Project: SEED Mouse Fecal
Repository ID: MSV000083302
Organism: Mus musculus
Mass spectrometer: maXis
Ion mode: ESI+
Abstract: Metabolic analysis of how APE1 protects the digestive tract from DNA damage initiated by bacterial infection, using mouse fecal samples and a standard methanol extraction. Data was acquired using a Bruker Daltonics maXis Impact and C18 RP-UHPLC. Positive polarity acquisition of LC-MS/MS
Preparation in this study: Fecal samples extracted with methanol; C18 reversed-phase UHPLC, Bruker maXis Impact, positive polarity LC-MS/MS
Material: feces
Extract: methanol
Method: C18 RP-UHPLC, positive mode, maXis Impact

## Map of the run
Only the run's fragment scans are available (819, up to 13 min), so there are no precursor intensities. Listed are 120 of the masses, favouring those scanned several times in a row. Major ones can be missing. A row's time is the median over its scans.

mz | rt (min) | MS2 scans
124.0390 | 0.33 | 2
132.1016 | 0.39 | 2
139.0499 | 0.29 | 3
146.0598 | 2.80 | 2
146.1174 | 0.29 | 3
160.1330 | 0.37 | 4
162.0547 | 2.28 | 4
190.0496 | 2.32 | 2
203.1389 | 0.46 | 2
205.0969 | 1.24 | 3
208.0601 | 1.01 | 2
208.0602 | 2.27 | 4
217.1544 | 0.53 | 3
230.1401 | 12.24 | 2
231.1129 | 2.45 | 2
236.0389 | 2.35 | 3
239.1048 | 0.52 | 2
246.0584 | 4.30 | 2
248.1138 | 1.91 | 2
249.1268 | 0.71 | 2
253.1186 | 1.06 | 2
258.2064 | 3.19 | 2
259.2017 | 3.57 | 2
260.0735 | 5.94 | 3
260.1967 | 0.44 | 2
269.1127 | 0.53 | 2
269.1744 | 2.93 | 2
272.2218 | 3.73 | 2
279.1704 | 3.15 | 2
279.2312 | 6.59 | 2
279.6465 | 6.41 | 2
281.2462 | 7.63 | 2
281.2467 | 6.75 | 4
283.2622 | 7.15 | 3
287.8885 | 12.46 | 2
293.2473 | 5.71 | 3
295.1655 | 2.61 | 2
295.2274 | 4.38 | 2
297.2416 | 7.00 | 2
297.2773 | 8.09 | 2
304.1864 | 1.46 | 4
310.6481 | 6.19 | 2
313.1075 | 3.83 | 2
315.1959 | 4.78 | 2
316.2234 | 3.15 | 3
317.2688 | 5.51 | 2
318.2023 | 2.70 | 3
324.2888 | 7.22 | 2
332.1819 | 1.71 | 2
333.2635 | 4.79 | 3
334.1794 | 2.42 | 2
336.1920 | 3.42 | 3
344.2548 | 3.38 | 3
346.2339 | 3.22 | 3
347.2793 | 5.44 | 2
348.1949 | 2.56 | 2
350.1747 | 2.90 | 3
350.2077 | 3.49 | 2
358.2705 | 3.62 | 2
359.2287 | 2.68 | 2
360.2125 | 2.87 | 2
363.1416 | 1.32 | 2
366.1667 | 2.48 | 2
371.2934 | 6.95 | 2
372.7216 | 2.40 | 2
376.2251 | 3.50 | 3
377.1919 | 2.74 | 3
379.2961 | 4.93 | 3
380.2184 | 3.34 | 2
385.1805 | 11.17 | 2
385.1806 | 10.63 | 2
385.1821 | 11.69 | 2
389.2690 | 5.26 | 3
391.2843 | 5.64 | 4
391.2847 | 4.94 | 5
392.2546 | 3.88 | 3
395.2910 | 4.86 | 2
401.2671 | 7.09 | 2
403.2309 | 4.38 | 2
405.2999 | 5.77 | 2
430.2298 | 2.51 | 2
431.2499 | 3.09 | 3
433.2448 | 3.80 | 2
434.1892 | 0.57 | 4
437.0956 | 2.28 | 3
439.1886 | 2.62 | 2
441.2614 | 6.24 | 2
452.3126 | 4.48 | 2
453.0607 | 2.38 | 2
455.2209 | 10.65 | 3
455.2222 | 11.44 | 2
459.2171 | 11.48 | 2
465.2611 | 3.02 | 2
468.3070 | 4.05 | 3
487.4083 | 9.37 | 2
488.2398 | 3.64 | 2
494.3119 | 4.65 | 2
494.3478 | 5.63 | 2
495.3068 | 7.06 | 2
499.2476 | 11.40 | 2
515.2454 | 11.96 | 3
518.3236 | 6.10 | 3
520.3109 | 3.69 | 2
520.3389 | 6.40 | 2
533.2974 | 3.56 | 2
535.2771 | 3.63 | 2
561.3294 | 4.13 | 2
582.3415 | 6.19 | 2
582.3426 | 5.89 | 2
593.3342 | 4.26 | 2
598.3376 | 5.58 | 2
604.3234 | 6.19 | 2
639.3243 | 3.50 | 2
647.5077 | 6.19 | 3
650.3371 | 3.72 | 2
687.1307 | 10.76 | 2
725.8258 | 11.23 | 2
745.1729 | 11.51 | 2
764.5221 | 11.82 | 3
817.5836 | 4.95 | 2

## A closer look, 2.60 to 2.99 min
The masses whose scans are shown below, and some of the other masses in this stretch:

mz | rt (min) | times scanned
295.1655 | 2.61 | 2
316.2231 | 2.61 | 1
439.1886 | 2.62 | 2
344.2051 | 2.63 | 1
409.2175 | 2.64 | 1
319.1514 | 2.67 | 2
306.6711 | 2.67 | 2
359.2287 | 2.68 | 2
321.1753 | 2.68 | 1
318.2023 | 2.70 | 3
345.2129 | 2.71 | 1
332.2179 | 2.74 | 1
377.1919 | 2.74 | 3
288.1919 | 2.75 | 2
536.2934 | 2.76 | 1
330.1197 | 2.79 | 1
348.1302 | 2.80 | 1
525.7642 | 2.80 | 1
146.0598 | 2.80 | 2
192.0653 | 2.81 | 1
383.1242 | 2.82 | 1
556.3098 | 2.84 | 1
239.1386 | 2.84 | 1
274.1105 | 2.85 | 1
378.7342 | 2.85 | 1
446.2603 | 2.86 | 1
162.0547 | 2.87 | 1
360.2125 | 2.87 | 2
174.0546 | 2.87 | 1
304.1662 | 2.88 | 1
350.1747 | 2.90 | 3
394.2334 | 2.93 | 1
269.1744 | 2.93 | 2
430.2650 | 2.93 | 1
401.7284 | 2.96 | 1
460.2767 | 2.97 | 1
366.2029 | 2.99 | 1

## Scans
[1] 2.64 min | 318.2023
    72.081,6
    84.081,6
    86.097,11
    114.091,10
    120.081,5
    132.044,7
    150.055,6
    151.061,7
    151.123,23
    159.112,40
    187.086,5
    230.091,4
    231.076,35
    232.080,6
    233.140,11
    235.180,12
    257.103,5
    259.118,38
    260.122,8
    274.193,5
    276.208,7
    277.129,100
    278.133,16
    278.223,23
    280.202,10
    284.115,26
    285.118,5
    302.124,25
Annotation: The ion is C14H28N3O5+. A better scan would help confirm this. Some main peaks are unassigned, so the spectrum may be mixed.

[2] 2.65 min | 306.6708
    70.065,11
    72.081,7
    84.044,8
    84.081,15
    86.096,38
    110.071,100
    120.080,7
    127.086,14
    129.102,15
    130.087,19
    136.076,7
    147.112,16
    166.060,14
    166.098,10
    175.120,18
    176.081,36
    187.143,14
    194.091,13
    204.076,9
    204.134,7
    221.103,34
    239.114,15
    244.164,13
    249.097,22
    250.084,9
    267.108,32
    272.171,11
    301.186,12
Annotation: Low-mass fragments fit 86.096 C5H12N+, 84.081 C5H10N+, 84.044 C4H6NO+, 72.081 C4H10N+, 70.065 C4H8N+. No formula scored well. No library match.

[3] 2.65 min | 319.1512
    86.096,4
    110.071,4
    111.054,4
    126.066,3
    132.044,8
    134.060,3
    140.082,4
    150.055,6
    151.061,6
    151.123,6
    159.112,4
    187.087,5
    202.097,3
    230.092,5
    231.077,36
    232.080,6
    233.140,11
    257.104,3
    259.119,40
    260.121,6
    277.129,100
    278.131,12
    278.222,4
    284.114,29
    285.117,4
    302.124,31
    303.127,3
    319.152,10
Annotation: Tentative composition C14H19N6O3+. A better scan would help confirm this. Confidence 0.75.
Peaks: 86.096 C5H12N+ | 132.044 C8H6NO+ | 140.082 C6H10N3O+ | 150.055 C8H8NO2+ | 151.061 C6H7N4O+ | 151.123 C9H15N2+ | 187.087 C11H11N2O+ | 230.092 C12H12N3O2+ (C2H7N3O lost) | 231.077 C12H11N2O3+ (C2H8N4 lost) | 233.140 C12H17N4O+ (C2H2N2O2 lost) | 259.119 C13H15N4O2+ (CH4N2O lost) | 277.129 C13H17N4O3+ (CH2N2 lost) | 284.114 C14H14N5O2+ (H2O + NH3 lost) | 302.124 C14H16N5O3+ (NH3 lost) | 319.152 C14H19N6O3+ precursor

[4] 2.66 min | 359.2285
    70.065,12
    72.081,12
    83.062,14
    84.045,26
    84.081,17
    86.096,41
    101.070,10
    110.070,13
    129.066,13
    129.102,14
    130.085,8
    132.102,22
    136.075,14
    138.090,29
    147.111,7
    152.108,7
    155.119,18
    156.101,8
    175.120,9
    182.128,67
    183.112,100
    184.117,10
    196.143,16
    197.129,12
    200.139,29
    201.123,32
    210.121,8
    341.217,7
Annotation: Tentatively Gln-Val-Leu, CC(C)CC(NC(=O)C(NC(=O)C(N)CCC(N)=O)C(C)C)C(=O)O or a related isomer (C16H30N4O5, [M+H]+). Confidence 0.51.
Peaks: 70.065 C4H8N+ | 72.081 C4H10N+ | 84.045 C4H6NO+ | 84.081 C5H10N+ | 86.096 C5H12N+ | 101.070 C4H9N2O+ | 110.070 C5H8N3+ | 129.066 C5H9N2O2+ | 129.102 C6H13N2O+ | 132.102 C6H14NO2+ | 136.075 C8H10NO+ | 138.090 C8H12NO+ | 147.111 C6H15N2O2+ | 152.108 C9H14NO+ | 156.101 C8H14NO2+ | 182.128 C9H16N3O+ | 183.112 C9H15N2O2+ | 196.143 C10H18N3O+ | 197.129 C10H17N2O2+ | 200.139 C9H18N3O2+ | 201.123 C9H17N2O3+ | 341.217 C16H29N4O4+ (H2O lost)
Structure candidates for C16H30N4O5 [M+H]+, most likely first: Gln-Val-Leu, CC(C)CC(NC(=O)C(NC(=O)C(N)CCC(N)=O)C(C)C)C(=O)O (0.37) | Gln-Val-Ile, CCC(C)C(NC(=O)C(NC(=O)C(N)CCC(N)=O)C(C)C)C(=O)O (0.11) | other (0.52)

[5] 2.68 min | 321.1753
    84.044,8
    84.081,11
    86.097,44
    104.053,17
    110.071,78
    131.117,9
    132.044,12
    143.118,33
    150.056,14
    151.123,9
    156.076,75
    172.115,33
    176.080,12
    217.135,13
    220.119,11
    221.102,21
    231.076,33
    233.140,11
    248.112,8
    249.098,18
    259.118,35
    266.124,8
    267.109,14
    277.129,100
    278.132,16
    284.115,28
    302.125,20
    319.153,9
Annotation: Low-mass fragments fit 151.123 C9H15N2+, 143.118 C7H15N2O+, 86.097 C5H12N+, 84.081 C5H10N+, 84.044 C4H6NO+. No formula scored well. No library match.

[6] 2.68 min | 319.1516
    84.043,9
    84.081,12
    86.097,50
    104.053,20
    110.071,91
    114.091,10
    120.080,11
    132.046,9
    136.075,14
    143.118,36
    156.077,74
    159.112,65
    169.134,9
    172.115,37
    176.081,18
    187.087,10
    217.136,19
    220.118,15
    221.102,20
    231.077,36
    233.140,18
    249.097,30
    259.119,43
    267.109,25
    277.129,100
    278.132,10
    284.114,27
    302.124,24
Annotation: Tentative composition C14H19N6O3+. A better scan would help confirm this. Confidence 0.75.
Peaks: 84.043 C4H6NO+ | 84.081 C5H10N+ | 86.097 C5H12N+ | 110.071 C5H8N3+ | 114.091 C6H12NO+ | 120.080 C8H10N+ | 136.075 C8H10NO+ | 143.118 C7H15N2O+ | 156.077 C6H10N3O2+ | 159.112 C7H15N2O2+ | 176.081 C9H10N3O+ | 187.087 C11H11N2O+ | 220.118 C10H14N5O+ (C4H5NO2 lost) | 221.102 C10H13N4O2+ (C4H6N2O lost) | 231.077 C12H11N2O3+ (C2H8N4 lost) | 233.140 C12H17N4O+ (C2H2N2O2 lost) | 249.097 C11H13N4O3+ (C3H6N2 lost) | 259.119 C13H15N4O2+ (CH4N2O lost) | 267.109 C14H13N5O+• | 277.129 C13H17N4O3+ (CH2N2 lost) | 284.114 C14H14N5O2+ (H2O + NH3 lost) | 302.124 C14H16N5O3+ (NH3 lost)

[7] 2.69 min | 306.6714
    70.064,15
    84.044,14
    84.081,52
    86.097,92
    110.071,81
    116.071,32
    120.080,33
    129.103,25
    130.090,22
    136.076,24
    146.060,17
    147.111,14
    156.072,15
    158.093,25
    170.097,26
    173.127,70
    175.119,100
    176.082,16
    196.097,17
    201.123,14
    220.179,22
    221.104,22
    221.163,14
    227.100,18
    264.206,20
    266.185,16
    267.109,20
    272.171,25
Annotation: Low-mass fragments fit 86.097 C5H12N+, 84.081 C5H10N+, 84.044 C4H6NO+, 70.064 C4H8N+. No formula scored well. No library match.

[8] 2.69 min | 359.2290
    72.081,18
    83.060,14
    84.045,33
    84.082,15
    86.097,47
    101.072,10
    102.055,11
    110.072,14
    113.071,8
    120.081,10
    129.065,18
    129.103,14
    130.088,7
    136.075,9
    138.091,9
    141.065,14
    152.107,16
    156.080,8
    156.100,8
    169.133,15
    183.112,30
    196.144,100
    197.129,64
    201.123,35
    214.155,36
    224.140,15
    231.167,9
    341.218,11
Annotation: Tentatively Gln-Leu-Val, CC(C)CC(NC(=O)C(N)CCC(N)=O)C(=O)NC(C(=O)O)C(C)C or a related isomer (C16H30N4O5, [M+H]+). Confidence 0.51.
Peaks: 72.081 C4H10N+ | 83.060 C4H7N2+ | 84.045 C4H6NO+ | 84.082 C5H10N+ | 86.097 C5H12N+ | 102.055 C4H8NO2+ | 110.072 C5H8N3+ | 113.071 C5H9N2O+ | 120.081 C8H10N+ | 129.065 C5H9N2O2+ | 129.103 C6H13N2O+ | 136.075 C8H10NO+ | 138.091 C8H12NO+ | 141.065 C6H9N2O2+ | 152.107 C9H14NO+ | 156.080 C11H10N+ | 169.133 C9H17N2O+ | 183.112 C9H15N2O2+ | 196.144 C10H18N3O+ | 197.129 C10H17N2O2+ | 201.123 C9H17N2O3+ | 214.155 C10H20N3O2+ | 224.140 C11H18N3O2+ | 341.218 C16H29N4O4+ (H2O lost)
Structure candidates for C16H30N4O5 [M+H]+, most likely first: Gln-Leu-Val, CC(C)CC(NC(=O)C(N)CCC(N)=O)C(=O)NC(C(=O)O)C(C)C (0.15) | Gln-Ile-Val, CCC(C)C(NC(=O)C(N)CCC(N)=O)C(=O)NC(C(=O)O)C(C)C (0.04) | other (0.81)

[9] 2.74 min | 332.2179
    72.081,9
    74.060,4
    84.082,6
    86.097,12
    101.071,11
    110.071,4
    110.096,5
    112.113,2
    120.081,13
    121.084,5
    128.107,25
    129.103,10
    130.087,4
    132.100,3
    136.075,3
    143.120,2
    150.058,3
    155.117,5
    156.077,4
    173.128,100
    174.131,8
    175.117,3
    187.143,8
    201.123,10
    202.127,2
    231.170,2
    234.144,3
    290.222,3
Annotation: Ion C15H30N3O5+, likely [M+H]+ of C15H29N3O5; structure open. Confidence 0.98. Likely class: Carboxylic acids and derivatives.
Peaks: 72.081 C4H10N+ | 74.060 C3H8NO+ | 86.097 C5H12N+ | 101.071 C4H9N2O+ | 110.071 C5H8N3+ | 110.096 C7H12N+ | 120.081 C8H10N+ | 128.107 C7H14NO+ | 129.103 C6H13N2O+ | 155.117 C8H15N2O+ | 173.128 C8H17N2O2+ | 187.143 C9H19N2O2+ | 201.123 C9H17N2O3+
Structure candidates for C15H29N3O5 [M+H]+, most likely first: Thr-Val-Ile, CCC(C)C(NC(=O)C(NC(=O)C(N)C(C)O)C(C)C)C(=O)O (0.19) | Thr-Val-Leu, CC(C)CC(NC(=O)C(NC(=O)C(N)C(C)O)C(C)C)C(=O)O (0.17) | other (0.64)

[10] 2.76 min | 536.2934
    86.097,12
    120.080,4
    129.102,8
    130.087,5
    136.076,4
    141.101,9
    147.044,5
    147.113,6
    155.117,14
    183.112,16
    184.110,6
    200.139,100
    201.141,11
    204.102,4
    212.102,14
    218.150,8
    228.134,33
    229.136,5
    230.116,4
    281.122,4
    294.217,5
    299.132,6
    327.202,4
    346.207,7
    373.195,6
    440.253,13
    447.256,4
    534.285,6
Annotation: Low-mass fragments fit 130.087 C6H12NO2+, 86.097 C5H12N+. No formula scored well. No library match.

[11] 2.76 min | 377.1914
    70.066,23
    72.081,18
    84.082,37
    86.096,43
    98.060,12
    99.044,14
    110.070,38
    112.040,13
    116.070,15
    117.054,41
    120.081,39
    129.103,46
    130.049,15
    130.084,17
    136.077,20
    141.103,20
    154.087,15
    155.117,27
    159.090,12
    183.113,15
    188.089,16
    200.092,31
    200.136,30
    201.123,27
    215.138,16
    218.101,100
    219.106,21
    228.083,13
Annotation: Ion C16H29N2O8+, likely [M+H]+ of C16H28N2O8; structure open. A better scan would help confirm this. Confidence 0.90.
Peaks: 70.066 C4H8N+ | 72.081 C4H10N+ | 84.082 C5H10N+ | 86.096 C5H12N+ | 98.060 C5H8NO+ | 99.044 C5H7O2+ | 116.070 C5H10NO2+ | 117.054 C5H9O3+ | 120.081 C8H10N+ | 129.103 C6H13N2O+ | 130.049 C5H8NO3+ | 141.103 C7H13N2O+ | 154.087 C8H12NO2+ | 155.117 C8H15N2O+ | 183.113 C9H15N2O2+ | 200.092 C9H14NO4+ | 201.123 C9H17N2O3+ | 215.138 C10H19N2O3+ | 218.101 C9H16NO5+

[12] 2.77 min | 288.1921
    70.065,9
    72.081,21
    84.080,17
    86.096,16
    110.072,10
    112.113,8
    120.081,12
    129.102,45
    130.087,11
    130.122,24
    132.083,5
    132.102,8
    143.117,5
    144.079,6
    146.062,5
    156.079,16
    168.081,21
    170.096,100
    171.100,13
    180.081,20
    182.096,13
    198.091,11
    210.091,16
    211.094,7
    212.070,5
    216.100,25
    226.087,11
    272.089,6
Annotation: Ion C13H26N3O4+, likely [M+H]+ of C13H25N3O4; structure open. Confidence 0.75.
Peaks: 70.065 C4H8N+ | 72.081 C4H10N+ | 84.080 C5H10N+ | 86.096 C5H12N+ | 110.072 C5H8N3+ | 112.113 C7H14N+ | 120.081 C8H10N+ | 129.102 C6H13N2O+ | 130.122 C7H16NO+ | 132.102 C6H14NO2+ | 143.117 C7H15N2O+ | 170.096 C12H12N+

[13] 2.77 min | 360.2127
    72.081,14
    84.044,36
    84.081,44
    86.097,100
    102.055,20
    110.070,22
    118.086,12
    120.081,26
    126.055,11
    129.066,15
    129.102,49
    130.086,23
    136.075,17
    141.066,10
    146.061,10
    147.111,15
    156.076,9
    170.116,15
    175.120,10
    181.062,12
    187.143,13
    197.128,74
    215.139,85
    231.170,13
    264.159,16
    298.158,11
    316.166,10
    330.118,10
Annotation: Tentatively Glu-Val-Leu, CC(C)CC(NC(=O)C(NC(=O)C(N)CCC(=O)O)C(C)C)C(=O)O or a related isomer (C16H29N3O6, [M+H]+). Confidence 0.51.
Peaks: 72.081 C4H10N+ | 84.044 C4H6NO+ | 84.081 C5H10N+ | 86.097 C5H12N+ | 102.055 C4H8NO2+ | 110.070 C5H8N3+ | 118.086 C5H12NO2+ | 120.081 C8H10N+ | 126.055 C6H8NO2+ | 129.066 C5H9N2O2+ | 129.102 C6H13N2O+ | 130.086 C6H12NO2+ | 136.075 C8H10NO+ | 141.066 C6H9N2O2+ | 156.076 C6H10N3O2+ | 187.143 C9H19N2O2+ | 197.128 C10H17N2O2+ | 215.139 C10H19N2O3+ | 231.170 C11H23N2O3+ | 264.159 C15H22NO3+
Structure candidates for C16H29N3O6 [M+H]+, most likely first: Glu-Val-Leu, CC(C)CC(NC(=O)C(NC(=O)C(N)CCC(=O)O)C(C)C)C(=O)O (0.11) | Glu-Leu-Val, CC(C)CC(NC(=O)C(N)CCC(=O)O)C(=O)NC(C(=O)O)C(C)C (0.09) | Glu-Val-Ile, CCC(C)C(NC(=O)C(NC(=O)C(N)CCC(=O)O)C(C)C)C(=O)O (0.04) | Glu-Ile-Val, CCC(C)C(NC(=O)C(N)CCC(=O)O)C(=O)NC(C(=O)O)C(C)C (0.04) | other (0.72)

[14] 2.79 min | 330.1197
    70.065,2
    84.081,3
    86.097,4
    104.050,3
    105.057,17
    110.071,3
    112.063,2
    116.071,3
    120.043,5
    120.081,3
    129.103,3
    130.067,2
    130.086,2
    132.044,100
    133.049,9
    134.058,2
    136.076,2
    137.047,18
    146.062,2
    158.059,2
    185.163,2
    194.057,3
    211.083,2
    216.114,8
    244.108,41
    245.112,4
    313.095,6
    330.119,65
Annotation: Tentative composition C15H16N5O4+. A better scan would help confirm this. Confidence 0.72.
Peaks: 105.057 C7H7N+• | 120.043 C7H6NO+ | 132.044 C8H6NO+ | 137.047 C7H7NO2+• | 244.108 C13H14N3O2+ (C2H2N2O2 lost) | 330.119 C15H16N5O4+ precursor

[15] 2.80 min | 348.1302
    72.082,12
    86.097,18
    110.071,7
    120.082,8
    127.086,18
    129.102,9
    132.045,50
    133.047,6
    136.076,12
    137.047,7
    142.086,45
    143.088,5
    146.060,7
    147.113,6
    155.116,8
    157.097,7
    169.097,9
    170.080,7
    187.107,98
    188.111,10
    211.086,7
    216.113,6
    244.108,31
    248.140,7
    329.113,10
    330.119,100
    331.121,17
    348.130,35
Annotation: Precursor loses H2O to 330.119. Tentative formulas, best first: C15H18N5O5+, score 0.71. Top candidate: [M+H]+ of C15H17N5O5. Assuming C15H18N5O5+: fragments: 330.119 C15H16N5O4+, 248.140 C13H18N3O2+, 244.108 C13H14N3O2+, 216.113 C12H14N3O+, 211.086 C13H11N2O+, 170.080 C8H12NO3+, 169.097 C8H13N2O2+, 157.097 C7H13N2O2+, 146.060 C9H8NO+, 142.086 C7H12NO2+, 136.076 C8H10NO+, 132.045 C8H6NO+, 129.102 C6H13N2O+, 127.086 C6H11N2O+, 110.071 C5H8N3+, 86.097 C5H12N+, 72.082 C4H10N+. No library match.

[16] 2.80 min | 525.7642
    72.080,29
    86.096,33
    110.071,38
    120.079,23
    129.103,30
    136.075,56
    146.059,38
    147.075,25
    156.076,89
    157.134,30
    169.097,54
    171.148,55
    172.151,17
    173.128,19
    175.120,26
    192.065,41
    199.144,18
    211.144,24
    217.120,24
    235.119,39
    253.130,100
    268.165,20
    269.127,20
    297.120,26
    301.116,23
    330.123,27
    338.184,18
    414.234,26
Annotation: Low-mass fragments fit 157.134 C8H17N2O+, 86.096 C5H12N+, 72.080 C4H10N+. No formula scored well. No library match.

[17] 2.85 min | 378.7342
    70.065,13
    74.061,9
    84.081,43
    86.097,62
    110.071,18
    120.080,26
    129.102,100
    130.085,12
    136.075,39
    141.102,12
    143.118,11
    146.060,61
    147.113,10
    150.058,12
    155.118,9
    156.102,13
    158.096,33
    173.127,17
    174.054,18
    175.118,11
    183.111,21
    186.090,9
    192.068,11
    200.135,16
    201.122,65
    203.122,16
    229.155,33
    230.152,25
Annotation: Low-mass fragments fit 158.096 C11H12N+, 156.102 C8H14NO2+, 155.118 C8H15N2O+, 129.102 C6H13N2O+, 120.080 C8H10N+, 86.097 C5H12N+, 84.081 C5H10N+, 70.065 C4H8N+. No formula scored well. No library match.

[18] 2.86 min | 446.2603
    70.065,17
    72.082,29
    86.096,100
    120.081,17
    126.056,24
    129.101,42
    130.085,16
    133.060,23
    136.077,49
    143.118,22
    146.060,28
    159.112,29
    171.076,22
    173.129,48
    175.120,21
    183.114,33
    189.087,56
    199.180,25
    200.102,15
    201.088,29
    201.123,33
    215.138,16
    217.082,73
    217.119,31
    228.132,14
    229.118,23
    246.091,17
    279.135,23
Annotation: Tentative composition C19H36N5O7+. Confidence 0.54.
Peaks: 70.065 C4H8N+ | 72.082 C4H10N+ | 86.096 C5H12N+ | 120.081 C8H10N+ | 126.056 C6H8NO2+ | 129.101 C6H13N2O+ | 133.060 C4H9N2O3+ | 143.118 C7H15N2O+ | 146.060 C9H8NO+ | 159.112 C7H15N2O2+ | 171.076 C7H11N2O3+ | 173.129 C8H17N2O2+ | 189.087 C7H13N2O4+ | 199.180 C11H23N2O+ | 200.102 C8H14N3O3+ | 201.088 C11H11N3O+• | 201.123 C9H17N2O3+ | 215.138 C10H19N2O3+ | 217.082 C8H13N2O5+ | 217.119 C9H17N2O4+ | 228.132 C10H18N3O3+ | 229.118 C10H17N2O4+

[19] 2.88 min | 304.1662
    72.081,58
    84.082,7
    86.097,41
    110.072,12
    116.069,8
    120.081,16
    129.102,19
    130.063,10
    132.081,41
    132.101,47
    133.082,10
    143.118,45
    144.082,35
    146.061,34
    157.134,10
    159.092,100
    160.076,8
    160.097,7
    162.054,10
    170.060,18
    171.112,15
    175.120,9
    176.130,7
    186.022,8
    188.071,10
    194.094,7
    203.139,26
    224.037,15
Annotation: Tentatively Val-trp, CC(C)C(N)C(=O)NC(Cc1c[nH]c2ccccc12)C(=O)O or a related isomer (C16H21N3O3, [M+H]+). Confidence 0.57.
Peaks: 72.081 C4H10N+ | 86.097 C5H12N+ | 110.072 C5H8N3+ | 116.069 C5H10NO2+ | 120.081 C8H10N+ | 129.102 C6H13N2O+ | 132.081 C9H10N+ | 132.101 C6H14NO2+ | 143.118 C7H15N2O+ | 157.134 C8H17N2O+ | 159.092 C10H11N2+ | 160.076 C10H10NO+ | 162.054 C9H8NO2+ | 170.060 C11H8NO+ | 171.112 C8H15N2O2+ | 188.071 C11H10NO2+

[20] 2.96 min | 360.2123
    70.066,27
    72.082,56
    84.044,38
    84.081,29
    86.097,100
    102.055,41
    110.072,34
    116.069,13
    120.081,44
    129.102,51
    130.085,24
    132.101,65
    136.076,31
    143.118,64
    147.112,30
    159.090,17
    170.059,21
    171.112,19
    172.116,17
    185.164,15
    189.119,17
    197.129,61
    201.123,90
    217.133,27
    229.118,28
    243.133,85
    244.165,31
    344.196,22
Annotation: Ion C16H30N3O6+, likely [M+H]+ of C16H29N3O6; structure open. Confidence 0.95.
Peaks: 70.066 C4H8N+ | 72.082 C4H10N+ | 84.044 C4H6NO+ | 84.081 C5H10N+ | 86.097 C5H12N+ | 102.055 C4H8NO2+ | 110.072 C5H8N3+ | 120.081 C8H10N+ | 129.102 C6H13N2O+ | 130.085 C6H12NO2+ | 132.101 C6H14NO2+ | 136.076 C8H10NO+ | 143.118 C7H15N2O+ | 147.112 C6H15N2O2+ | 171.112 C8H15N2O2+ | 185.164 C10H21N2O+ | 197.129 C10H17N2O2+ | 201.123 C9H17N2O3+ | 217.133 C13H17N2O+ | 229.118 C10H17N2O4+ | 243.133 C11H19N2O4+ | 244.165 C11H22N3O3+
Structure candidates for C16H29N3O6 [M+H]+, most likely first: Val-Glu-Leu, CC(C)CC(NC(=O)C(CCC(=O)O)NC(=O)C(N)C(C)C)C(=O)O (0.11) | Glu-Leu-Val, CC(C)CC(NC(=O)C(N)CCC(=O)O)C(=O)NC(C(=O)O)C(C)C (0.06) | Val-Glu-Ile, CCC(C)C(NC(=O)C(CCC(=O)O)NC(=O)C(N)C(C)C)C(=O)O (0.06) | Glu-Val-Leu, CC(C)CC(NC(=O)C(NC(=O)C(N)CCC(=O)O)C(C)C)C(=O)O (0.04) | Glu-Ile-Val, CCC(C)C(NC(=O)C(N)CCC(=O)O)C(=O)NC(C(=O)O)C(C)C (0.03) | other (0.70)

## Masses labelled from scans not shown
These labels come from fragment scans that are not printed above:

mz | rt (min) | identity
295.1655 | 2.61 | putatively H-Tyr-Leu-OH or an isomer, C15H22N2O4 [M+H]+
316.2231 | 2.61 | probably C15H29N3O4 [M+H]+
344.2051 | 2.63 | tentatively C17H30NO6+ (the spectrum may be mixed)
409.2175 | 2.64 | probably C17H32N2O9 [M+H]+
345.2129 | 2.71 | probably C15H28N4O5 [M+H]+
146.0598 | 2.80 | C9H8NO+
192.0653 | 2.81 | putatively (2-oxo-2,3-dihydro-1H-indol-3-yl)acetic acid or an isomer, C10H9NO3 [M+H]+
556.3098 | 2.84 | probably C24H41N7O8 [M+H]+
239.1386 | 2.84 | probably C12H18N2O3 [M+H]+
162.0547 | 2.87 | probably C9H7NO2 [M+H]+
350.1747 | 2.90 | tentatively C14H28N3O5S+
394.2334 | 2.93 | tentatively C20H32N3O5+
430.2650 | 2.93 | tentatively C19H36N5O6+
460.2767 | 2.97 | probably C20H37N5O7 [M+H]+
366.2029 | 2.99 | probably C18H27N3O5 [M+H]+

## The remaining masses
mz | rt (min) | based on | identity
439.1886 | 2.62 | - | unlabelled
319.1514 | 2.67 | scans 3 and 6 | tentatively C14H19N6O3+
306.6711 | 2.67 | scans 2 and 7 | unlabelled
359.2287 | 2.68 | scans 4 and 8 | tentatively Gln-Val-Leu or an isomer, C16H30N4O5 [M+H]+
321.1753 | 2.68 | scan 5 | unlabelled
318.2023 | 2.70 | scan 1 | probably C14H28N3O5+ (the spectrum may be mixed)
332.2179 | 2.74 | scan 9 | probably C15H29N3O5 [M+H]+
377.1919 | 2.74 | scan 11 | probably C16H28N2O8 [M+H]+
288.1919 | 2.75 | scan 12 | probably C13H25N3O4 [M+H]+
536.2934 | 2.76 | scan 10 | unlabelled
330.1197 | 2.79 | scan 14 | tentatively C15H16N5O4+
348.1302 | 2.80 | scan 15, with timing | probably [M+2Na-H]+ of the molecule that gives 304.1662 (tentatively Val-trp or an isomer)
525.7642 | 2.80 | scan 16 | unlabelled
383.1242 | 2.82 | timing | probably [2M+H]+ of the molecule that gives 192.0653 (putatively (2-oxo-2,3-dihydro-1H-indol-3-yl)acetic acid or an isomer)
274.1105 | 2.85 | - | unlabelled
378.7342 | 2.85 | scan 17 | unlabelled
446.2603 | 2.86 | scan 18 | tentatively C19H36N5O7+
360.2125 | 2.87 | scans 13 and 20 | tentatively Glu-Val-Leu or an isomer, C16H29N3O6 [M+H]+
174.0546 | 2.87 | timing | probably [M+H-H2O]+ of the molecule that gives 192.0653 (putatively (2-oxo-2,3-dihydro-1H-indol-3-yl)acetic acid or an isomer)
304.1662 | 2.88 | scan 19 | tentatively Val-trp or an isomer, C16H21N3O3 [M+H]+
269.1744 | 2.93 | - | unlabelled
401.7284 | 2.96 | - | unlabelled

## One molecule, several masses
- At 2.81 min, 3 masses probably come from one molecule, putatively (2-oxo-2,3-dihydro-1H-indol-3-yl)acetic acid or an isomer (C10H9NO3): 192.0653 [M+H]+, 174.0546 [M+H-H2O]+ and 383.1242 [2M+H]+.
- At 2.88 min, 2 masses probably come from one molecule, tentatively Val-trp or an isomer (C16H21N3O3): 304.1662 [M+H]+ and 348.1302 [M+2Na-H]+.